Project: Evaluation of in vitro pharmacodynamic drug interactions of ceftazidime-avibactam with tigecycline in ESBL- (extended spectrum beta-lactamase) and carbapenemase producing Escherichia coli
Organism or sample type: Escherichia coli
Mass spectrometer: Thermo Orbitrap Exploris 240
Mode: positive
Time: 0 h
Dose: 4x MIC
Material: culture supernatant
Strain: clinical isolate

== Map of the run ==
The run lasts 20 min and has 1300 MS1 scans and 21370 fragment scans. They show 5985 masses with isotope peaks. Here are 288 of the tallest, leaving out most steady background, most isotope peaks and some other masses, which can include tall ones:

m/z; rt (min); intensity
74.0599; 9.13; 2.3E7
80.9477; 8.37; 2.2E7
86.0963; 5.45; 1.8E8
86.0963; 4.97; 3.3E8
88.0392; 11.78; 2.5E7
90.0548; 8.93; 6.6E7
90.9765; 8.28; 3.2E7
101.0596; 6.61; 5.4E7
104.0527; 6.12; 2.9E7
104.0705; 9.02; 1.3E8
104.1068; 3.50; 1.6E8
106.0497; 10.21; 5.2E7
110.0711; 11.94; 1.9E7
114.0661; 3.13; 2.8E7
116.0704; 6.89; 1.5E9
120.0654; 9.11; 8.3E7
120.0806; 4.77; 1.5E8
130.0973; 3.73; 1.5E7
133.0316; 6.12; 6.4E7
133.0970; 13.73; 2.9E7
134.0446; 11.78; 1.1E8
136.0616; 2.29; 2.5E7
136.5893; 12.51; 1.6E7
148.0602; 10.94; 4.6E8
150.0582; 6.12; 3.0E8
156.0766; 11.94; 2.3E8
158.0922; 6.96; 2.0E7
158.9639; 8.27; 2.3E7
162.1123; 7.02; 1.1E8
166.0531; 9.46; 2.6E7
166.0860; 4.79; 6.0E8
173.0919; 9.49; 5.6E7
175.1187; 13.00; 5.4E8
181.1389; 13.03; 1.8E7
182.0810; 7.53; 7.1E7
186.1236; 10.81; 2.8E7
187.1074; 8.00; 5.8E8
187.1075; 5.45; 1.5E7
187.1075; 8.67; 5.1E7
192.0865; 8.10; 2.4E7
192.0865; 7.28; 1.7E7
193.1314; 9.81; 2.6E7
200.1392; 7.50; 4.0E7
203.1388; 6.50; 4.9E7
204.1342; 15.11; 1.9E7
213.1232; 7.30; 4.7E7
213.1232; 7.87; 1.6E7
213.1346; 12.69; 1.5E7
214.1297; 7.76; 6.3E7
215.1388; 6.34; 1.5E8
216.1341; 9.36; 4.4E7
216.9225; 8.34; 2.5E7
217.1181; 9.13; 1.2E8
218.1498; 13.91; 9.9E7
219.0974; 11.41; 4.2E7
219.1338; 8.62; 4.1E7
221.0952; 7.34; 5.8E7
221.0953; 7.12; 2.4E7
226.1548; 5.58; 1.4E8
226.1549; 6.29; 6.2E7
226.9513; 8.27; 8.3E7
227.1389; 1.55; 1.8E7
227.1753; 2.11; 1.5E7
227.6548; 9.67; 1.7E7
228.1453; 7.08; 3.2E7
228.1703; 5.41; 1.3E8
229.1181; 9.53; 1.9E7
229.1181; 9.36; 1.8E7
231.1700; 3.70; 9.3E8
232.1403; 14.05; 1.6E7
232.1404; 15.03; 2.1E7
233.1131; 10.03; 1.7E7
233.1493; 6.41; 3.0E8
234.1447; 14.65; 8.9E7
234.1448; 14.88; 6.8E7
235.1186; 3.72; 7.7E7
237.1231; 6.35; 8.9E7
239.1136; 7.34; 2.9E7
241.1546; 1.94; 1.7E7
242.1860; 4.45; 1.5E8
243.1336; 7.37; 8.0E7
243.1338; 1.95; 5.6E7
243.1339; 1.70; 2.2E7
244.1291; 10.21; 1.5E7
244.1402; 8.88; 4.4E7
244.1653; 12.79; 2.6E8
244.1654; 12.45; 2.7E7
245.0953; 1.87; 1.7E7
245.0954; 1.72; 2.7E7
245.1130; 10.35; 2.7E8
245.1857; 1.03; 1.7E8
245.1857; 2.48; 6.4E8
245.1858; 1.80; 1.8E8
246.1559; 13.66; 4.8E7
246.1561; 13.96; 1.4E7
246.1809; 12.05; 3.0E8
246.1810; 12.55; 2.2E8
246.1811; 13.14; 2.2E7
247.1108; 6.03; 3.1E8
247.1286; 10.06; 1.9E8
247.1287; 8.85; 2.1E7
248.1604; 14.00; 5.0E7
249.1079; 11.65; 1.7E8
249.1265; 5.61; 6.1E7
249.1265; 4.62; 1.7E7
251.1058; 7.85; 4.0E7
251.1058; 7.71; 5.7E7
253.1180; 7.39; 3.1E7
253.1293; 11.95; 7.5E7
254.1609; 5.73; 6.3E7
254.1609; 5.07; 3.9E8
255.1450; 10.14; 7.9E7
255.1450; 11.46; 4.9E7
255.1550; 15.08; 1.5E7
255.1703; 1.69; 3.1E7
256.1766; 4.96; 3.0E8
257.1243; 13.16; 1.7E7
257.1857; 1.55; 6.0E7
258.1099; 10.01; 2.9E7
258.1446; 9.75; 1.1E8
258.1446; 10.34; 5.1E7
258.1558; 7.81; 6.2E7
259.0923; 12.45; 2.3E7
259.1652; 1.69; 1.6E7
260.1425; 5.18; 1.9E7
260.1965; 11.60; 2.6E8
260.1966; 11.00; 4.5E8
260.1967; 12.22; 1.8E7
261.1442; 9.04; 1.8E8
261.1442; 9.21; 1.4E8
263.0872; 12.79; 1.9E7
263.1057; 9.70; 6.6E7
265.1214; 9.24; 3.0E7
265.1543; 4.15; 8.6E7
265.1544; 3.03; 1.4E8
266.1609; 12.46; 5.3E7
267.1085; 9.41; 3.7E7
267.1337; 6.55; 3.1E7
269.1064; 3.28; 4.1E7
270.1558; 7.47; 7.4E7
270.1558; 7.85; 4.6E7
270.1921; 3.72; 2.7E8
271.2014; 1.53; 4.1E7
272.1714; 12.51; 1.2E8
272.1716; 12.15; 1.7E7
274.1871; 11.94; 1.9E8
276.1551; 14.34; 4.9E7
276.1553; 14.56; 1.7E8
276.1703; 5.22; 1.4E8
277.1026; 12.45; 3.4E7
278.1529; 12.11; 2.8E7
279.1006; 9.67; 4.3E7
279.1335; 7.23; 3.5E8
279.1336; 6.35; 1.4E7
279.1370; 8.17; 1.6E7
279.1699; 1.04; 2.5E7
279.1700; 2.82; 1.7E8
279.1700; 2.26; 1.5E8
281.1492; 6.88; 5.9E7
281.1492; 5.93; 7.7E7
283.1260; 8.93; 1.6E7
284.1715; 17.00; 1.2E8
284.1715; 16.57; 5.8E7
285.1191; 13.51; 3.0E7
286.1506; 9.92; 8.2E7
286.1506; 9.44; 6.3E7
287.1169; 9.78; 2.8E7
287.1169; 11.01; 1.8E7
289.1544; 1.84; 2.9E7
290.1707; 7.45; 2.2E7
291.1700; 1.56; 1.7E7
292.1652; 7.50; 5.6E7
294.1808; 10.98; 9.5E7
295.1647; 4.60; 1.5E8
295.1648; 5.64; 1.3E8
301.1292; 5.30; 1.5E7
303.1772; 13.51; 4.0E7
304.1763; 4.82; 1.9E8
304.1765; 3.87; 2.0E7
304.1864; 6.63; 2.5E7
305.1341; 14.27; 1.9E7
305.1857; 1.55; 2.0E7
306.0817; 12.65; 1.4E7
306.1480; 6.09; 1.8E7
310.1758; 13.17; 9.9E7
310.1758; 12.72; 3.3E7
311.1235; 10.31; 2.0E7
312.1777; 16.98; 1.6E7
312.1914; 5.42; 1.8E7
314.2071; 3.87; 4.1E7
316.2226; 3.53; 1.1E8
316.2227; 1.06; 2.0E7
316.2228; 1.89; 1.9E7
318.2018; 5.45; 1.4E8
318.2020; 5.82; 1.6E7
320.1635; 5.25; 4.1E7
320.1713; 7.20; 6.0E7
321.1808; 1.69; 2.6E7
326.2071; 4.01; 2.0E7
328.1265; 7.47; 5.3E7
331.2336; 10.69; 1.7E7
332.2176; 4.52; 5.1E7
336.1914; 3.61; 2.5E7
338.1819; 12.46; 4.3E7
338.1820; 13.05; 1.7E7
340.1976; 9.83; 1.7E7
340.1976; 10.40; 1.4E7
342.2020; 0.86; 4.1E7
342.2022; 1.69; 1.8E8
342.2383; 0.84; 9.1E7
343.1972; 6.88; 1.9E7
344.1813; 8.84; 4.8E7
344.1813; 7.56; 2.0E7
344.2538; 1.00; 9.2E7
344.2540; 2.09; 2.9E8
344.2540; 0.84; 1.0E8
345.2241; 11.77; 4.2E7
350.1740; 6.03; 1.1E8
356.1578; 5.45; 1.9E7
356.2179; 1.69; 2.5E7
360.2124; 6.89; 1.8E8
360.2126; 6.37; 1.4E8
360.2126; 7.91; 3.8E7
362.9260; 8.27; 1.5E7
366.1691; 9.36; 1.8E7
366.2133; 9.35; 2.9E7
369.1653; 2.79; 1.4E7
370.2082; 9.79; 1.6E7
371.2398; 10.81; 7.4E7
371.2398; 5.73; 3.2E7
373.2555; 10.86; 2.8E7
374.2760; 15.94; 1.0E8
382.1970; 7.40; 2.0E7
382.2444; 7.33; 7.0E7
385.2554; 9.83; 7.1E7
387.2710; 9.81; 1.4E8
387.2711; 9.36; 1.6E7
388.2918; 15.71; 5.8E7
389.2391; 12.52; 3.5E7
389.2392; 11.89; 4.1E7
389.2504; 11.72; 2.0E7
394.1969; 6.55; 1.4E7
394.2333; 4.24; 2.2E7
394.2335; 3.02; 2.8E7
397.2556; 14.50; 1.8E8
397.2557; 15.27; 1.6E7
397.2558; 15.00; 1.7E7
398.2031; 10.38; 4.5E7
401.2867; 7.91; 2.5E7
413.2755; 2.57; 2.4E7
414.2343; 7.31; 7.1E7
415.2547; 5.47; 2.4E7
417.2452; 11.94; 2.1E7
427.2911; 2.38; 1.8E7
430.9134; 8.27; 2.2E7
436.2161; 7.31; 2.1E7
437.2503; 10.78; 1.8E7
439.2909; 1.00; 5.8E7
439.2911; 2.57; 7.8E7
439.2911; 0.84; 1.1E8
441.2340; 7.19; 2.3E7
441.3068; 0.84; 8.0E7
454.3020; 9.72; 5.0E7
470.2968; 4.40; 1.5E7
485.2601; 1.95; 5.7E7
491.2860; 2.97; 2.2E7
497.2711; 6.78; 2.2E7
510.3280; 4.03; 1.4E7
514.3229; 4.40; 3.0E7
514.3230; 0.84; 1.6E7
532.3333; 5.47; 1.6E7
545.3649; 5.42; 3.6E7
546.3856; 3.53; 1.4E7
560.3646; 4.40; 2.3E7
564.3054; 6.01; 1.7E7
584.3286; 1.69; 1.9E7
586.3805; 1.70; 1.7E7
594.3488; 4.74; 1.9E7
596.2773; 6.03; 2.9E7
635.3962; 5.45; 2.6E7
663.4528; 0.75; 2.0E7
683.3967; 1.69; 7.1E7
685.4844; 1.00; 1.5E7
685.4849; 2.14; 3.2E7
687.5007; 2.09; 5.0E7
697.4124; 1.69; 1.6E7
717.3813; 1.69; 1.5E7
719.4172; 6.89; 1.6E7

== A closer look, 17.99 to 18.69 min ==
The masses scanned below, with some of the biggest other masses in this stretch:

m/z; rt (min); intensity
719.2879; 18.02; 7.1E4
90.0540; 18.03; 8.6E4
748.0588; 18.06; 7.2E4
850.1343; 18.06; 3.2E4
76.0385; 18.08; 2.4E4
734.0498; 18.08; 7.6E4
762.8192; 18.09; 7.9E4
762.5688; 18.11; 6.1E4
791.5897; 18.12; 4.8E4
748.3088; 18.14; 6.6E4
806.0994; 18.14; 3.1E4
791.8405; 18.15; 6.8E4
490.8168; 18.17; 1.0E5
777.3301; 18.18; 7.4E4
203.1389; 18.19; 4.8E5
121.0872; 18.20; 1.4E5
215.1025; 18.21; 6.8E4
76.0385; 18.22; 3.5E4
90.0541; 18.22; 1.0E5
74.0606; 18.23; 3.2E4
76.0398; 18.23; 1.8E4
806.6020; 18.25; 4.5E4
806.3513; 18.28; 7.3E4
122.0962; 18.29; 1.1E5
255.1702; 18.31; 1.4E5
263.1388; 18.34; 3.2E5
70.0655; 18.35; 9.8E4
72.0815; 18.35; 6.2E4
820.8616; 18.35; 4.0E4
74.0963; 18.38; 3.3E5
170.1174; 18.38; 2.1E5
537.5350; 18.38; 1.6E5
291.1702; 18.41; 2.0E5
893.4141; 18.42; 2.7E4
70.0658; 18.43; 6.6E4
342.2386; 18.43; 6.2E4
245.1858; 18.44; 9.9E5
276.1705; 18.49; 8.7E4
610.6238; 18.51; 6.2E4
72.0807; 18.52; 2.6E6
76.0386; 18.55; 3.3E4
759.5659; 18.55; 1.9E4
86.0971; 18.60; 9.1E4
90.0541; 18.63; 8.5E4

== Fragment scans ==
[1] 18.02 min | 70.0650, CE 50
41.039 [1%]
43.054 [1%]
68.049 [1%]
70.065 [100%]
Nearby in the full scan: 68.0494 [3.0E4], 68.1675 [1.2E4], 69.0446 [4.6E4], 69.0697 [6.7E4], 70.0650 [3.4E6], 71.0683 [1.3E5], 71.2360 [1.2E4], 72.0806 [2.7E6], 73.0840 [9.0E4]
The ion is C4H8N+.

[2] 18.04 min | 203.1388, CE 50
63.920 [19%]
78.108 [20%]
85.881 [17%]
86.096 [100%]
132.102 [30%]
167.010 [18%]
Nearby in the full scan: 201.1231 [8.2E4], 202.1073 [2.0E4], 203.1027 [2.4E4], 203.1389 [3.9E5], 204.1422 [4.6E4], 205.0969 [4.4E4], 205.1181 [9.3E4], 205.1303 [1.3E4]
Assigned product ions: 132.102 C6H14NO2+, 86.096 C5H12N+. Likely formula C9H18N2O3 ([M+H]+, ion C9H19N2O3+).
Chance of each structure for C9H18N2O3 [M+H]+: Ala-Ile, CCC(C)C(NC(=O)C(C)N)C(=O)O: 27%; Ala-Leu, CC(C)CC(NC(=O)C(C)N)C(=O)O: 13%; not listed: 60%

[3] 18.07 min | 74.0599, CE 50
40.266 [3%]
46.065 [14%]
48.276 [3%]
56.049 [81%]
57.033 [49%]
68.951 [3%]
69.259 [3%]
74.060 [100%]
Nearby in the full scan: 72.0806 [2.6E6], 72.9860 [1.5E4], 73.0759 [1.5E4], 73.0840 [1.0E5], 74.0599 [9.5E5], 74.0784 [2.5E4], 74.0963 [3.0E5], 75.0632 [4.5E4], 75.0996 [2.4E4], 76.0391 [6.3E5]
Assigned ions: 57.033 C3H5O+, 56.049 C3H6N+, 46.065 C2H8N+. Likely formula C3H7NO ([M+H]+, ion C3H8NO+).
Chance of each structure for C3H7NO [M+H]+: Aminoacetone, CC(=O)CN: 39%; Propanamide, CCC(N)=O: 9%; 2-aminoprop-2-en-1-ol, C=C(N)CO: 3%; not listed: 49%

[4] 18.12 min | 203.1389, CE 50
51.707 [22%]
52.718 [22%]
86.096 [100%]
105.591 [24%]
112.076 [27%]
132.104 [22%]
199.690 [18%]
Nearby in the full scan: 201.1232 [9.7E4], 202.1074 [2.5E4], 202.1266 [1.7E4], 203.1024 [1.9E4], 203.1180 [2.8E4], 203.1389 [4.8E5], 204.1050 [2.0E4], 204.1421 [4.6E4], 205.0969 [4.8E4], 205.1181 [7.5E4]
The ion is C9H19N2O3+.
Chance of each structure for C9H18N2O3 [M+H]+: Ala-Leu, CC(C)CC(NC(=O)C(C)N)C(=O)O: 37%; Ala-Ile, CCC(C)C(NC(=O)C(C)N)C(=O)O: 5%; Leu-ala, CC(C)CC(N)C(=O)NC(C)C(=O)O: 3%; not listed: 55%

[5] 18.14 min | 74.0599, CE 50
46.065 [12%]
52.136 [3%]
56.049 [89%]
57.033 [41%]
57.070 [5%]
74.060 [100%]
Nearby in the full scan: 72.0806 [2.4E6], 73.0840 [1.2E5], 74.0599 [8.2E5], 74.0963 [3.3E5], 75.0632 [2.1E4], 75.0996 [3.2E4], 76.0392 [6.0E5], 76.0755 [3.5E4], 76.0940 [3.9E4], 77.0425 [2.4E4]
Likely formula C3H7NO ([M+H]+, ion C3H8NO+).
Chance of each structure for C3H7NO [M+H]+: Aminoacetone, CC(=O)CN: 39%; Propanamide, CCC(N)=O: 9%; 2-aminoprop-2-en-1-ol, C=C(N)CO: 3%; not listed: 49%

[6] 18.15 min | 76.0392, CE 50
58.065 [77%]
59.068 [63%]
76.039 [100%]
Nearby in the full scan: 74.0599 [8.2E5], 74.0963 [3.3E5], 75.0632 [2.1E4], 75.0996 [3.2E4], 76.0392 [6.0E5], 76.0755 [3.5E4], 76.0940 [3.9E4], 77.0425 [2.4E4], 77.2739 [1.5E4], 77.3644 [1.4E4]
Best ion formula, uncertain: C2H6NO2+.

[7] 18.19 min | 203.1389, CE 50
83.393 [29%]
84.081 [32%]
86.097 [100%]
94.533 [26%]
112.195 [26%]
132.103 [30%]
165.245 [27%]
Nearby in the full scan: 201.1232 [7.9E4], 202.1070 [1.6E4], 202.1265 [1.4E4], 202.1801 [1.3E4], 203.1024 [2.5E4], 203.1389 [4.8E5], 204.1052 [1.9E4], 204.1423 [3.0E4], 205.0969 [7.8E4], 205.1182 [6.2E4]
Likely formula C9H18N2O3 ([M+H]+, ion C9H19N2O3+).

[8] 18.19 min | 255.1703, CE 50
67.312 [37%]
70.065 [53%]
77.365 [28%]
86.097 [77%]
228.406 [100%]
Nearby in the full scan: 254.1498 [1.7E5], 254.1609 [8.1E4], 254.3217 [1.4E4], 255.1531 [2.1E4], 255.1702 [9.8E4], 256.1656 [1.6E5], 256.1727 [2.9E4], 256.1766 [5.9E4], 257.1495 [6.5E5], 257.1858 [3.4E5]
Assigned product ions: 86.097 C5H12N+, 70.065 C4H8N+. Best ion formula, uncertain: C13H23N2O3+. Some main peaks are unassigned, so the spectrum may be mixed.

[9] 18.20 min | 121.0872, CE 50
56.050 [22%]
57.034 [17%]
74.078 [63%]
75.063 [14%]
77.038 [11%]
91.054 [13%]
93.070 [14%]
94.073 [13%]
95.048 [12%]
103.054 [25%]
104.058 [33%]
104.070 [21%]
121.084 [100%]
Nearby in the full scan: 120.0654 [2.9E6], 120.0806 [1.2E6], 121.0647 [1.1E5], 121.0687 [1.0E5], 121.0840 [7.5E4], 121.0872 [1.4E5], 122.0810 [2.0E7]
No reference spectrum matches. No confident formula. Low-mass fragments fit 93.070 C7H9+, 91.054 C7H7+, 56.050 C3H6N+. The spectrum may be mixed.

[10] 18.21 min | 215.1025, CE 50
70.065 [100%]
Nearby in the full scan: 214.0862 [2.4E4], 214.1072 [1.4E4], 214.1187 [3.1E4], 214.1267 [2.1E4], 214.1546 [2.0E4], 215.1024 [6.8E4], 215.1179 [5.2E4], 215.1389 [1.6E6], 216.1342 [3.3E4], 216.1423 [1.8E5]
Likely formula C9H14N2O4 ([M+H]+, ion C9H15N2O4+). The spectrum may be mixed.

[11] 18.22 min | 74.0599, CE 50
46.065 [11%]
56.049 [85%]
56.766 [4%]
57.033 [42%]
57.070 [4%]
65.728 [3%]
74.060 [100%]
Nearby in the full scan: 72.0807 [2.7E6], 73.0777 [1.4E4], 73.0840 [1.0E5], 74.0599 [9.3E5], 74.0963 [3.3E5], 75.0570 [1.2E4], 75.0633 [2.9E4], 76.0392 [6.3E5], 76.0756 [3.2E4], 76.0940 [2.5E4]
Assigned product ions: 57.033 C3H5O+, 56.049 C3H6N+, 46.065 C2H8N+. Likely formula C3H7NO ([M+H]+, ion C3H8NO+).
Chance of each structure for C3H7NO [M+H]+: Aminoacetone, CC(=O)CN: 39%; Propanamide, CCC(N)=O: 9%; 2-aminoprop-2-en-1-ol, C=C(N)CO: 3%; not listed: 49%

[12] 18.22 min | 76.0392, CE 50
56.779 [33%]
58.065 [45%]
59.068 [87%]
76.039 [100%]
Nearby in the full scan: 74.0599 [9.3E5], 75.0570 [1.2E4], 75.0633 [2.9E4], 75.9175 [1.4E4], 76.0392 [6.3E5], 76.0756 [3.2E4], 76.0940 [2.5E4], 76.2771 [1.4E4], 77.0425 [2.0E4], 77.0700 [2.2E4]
Best ion formula, uncertain: C2H6NO2+.

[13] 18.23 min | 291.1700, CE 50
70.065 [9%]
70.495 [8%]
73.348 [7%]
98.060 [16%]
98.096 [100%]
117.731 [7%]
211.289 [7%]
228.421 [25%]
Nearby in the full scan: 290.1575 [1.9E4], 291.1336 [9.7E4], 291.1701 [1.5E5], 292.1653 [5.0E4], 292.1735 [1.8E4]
[M+H]+ of C16H22N2O3; a weak lead is ethyl piperidinoacetylaminobenzoate, CCOC(=O)c1ccc(NC(=O)CN2CCCCC2)cc1 or something close to it.
Chance of each structure for C16H22N2O3 [M+H]+: ethyl piperidinoacetylaminobenzoate, CCOC(=O)c1ccc(NC(=O)CN2CCCCC2)cc1: 42%; CN1CCCCC1C(=O)NC(Cc1ccccc1)C(=O)O: 5%; not listed: 53%

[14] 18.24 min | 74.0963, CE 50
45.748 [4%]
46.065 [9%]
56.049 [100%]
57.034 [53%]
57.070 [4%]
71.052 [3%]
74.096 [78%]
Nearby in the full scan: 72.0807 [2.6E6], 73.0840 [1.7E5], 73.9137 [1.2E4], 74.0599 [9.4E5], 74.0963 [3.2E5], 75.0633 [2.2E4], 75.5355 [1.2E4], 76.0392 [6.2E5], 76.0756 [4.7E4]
Best ion formula, uncertain: C4H12N+. The spectrum may be mixed.

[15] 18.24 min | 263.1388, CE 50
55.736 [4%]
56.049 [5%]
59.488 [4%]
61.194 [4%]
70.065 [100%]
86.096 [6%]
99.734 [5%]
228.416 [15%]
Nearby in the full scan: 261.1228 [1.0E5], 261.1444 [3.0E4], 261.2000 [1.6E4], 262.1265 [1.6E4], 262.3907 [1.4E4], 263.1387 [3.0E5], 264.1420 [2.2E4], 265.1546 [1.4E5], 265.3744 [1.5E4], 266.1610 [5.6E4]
Assigned ions: 86.096 C5H12N+, 70.065 C4H8N+, 56.049 C3H6N+. Best ion formula, uncertain: C14H19N2O3+.

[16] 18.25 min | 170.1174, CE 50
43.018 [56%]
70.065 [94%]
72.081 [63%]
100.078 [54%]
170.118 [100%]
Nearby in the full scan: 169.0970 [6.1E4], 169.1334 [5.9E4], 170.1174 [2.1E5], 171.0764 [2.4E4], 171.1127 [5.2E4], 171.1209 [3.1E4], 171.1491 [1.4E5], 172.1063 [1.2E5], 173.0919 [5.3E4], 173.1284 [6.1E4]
Fragments: 72.081 C4H10N+, 70.065 C4H8N+, 43.018 C2H3O+. Likely formula C9H15NO2 ([M+H]+, ion C9H16NO2+).
Chance of each structure for C9H15NO2 [M+H]+: 2-(morpholin-4-ylmethyl)cyclobutan-1-one, O=C1CCC1CN1CCOCC1: 4%; 2-methylidene-4-morpholin-4-ylbutanal, C=C(C=O)CCN1CCOCC1: 3%; CCCc1nc(CC)c(CO)o1 (in silico): 3%; not listed: 90%

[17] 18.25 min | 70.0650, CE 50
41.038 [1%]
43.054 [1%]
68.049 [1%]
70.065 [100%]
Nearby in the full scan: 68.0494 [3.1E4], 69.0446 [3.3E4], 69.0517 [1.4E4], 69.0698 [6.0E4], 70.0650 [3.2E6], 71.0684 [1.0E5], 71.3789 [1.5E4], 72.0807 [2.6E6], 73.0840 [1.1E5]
Peaks explained: 43.054 C3H7+, 41.038 C3H5+. The ion is C4H8N+.

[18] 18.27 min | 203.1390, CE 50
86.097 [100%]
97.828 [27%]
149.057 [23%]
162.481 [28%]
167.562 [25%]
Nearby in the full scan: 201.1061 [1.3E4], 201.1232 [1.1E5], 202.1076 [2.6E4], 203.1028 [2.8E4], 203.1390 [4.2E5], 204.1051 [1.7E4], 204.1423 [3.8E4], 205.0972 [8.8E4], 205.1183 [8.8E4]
The ion is C9H19N2O3+. This scan alone may not settle the call. Some main peaks are unassigned, so the spectrum may be mixed.

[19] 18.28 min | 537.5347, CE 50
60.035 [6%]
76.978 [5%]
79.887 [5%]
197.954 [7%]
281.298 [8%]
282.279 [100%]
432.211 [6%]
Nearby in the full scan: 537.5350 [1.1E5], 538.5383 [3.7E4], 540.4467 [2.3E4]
Best ion formula, uncertain: C34H69N2O2+.
Chance of each structure for C34H68N2O2 [M+H]+: N-[2-(hexadecanoylamino)ethyl]hexadecanamide, CCCCCCCCCCCCCCCC(=O)NCCNC(=O)CCCCCCCCCCCCCCC: 42%; 2-hexyl-N-[2-(2-hexyldecanoylamino)ethyl]decanamide, CCCCCCCCC(CCCCCC)C(=O)NCCNC(=O)C(CCCCCC)CCCCCCCC: 4%; not listed: 54%

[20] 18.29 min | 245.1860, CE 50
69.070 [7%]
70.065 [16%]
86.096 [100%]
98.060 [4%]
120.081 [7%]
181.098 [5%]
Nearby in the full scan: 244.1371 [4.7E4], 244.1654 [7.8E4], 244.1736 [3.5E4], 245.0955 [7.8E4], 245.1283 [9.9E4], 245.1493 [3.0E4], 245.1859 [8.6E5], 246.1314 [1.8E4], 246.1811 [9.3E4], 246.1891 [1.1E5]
Fragments: 86.096 C5H12N+, 70.065 C4H8N+, 69.070 C5H9+. [M+H]+ of C12H24N2O3; a weak lead is H-Leu-Ile-OH, CCC(C)C(NC(=O)C(N)CC(C)C)C(=O)O or something close to it.

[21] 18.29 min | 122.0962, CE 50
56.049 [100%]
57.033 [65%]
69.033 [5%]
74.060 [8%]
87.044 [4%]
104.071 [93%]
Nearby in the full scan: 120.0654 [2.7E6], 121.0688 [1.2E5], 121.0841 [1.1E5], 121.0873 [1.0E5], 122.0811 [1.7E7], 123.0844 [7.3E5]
The ion is C8H12N+. The spectrum may be mixed.

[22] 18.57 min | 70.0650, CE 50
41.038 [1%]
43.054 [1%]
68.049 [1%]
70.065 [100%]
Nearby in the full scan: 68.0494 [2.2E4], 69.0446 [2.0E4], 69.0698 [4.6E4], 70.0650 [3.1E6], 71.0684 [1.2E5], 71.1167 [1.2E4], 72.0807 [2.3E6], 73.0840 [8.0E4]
The ion is C4H8N+.

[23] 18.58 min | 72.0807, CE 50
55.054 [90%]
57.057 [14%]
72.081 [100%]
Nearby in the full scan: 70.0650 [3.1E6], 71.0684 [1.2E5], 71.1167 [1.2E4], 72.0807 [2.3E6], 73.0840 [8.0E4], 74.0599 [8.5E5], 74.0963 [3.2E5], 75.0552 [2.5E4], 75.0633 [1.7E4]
The ion is C4H10N+. Possibly formed in the source.

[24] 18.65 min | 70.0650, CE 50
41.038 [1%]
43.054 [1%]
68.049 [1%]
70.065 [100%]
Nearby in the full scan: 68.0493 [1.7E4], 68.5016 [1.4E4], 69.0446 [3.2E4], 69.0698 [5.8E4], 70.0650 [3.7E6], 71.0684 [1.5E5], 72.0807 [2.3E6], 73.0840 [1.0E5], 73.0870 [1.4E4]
The ion is C4H8N+.

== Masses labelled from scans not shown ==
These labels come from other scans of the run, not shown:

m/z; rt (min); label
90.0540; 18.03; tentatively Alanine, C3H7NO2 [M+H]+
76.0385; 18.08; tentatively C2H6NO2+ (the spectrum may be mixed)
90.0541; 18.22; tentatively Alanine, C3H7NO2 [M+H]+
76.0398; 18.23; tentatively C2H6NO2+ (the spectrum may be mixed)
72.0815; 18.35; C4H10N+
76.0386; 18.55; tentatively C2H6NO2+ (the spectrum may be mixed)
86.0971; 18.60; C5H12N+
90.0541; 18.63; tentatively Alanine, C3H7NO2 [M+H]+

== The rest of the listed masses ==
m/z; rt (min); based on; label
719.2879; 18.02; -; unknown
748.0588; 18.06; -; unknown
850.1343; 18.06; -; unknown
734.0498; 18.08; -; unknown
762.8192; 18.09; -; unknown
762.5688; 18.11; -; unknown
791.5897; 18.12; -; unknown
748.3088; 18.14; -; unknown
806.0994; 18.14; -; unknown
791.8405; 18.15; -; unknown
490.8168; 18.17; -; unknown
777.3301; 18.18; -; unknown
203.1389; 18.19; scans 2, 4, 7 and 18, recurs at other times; probably C9H18N2O3 [M+H]+ (perhaps background, or a peak's tail)
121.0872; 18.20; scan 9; unknown
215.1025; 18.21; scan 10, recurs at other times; probably C9H14N2O4 [M+H]+ (the spectrum may be mixed) (perhaps background, or a peak's tail)
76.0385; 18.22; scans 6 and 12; tentatively C2H6NO2+
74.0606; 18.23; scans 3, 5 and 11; probably C3H7NO [M+H]+
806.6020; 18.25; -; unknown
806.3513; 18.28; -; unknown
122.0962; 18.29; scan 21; probably C8H12N+ (the spectrum may be mixed)
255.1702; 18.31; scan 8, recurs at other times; tentatively C13H23N2O3+ (the spectrum may be mixed) (perhaps background, or a peak's tail)
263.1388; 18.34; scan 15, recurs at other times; tentatively C14H19N2O3+ (perhaps background, or a peak's tail)
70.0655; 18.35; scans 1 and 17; C4H8N+
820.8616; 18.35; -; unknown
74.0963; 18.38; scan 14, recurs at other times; tentatively C4H12N+ (the spectrum may be mixed) (perhaps background, or a peak's tail)
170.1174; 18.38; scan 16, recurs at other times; probably C9H15NO2 [M+H]+ (perhaps background, or a peak's tail)
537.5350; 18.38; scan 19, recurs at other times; tentatively C34H69N2O2+ (perhaps background, or a peak's tail)
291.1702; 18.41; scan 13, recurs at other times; tentatively ethyl piperidinoacetylaminobenzoate or an isomer, C16H22N2O3 [M+H]+ (perhaps background, or a peak's tail)
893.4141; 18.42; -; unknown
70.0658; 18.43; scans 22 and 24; C4H8N+
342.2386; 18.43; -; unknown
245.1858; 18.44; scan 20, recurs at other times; tentatively H-Leu-Ile-OH or an isomer, C12H24N2O3 [M+H]+ (perhaps background, or a peak's tail)
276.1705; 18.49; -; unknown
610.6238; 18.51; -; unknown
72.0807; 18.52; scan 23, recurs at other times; C4H10N+ (perhaps background, or a peak's tail)
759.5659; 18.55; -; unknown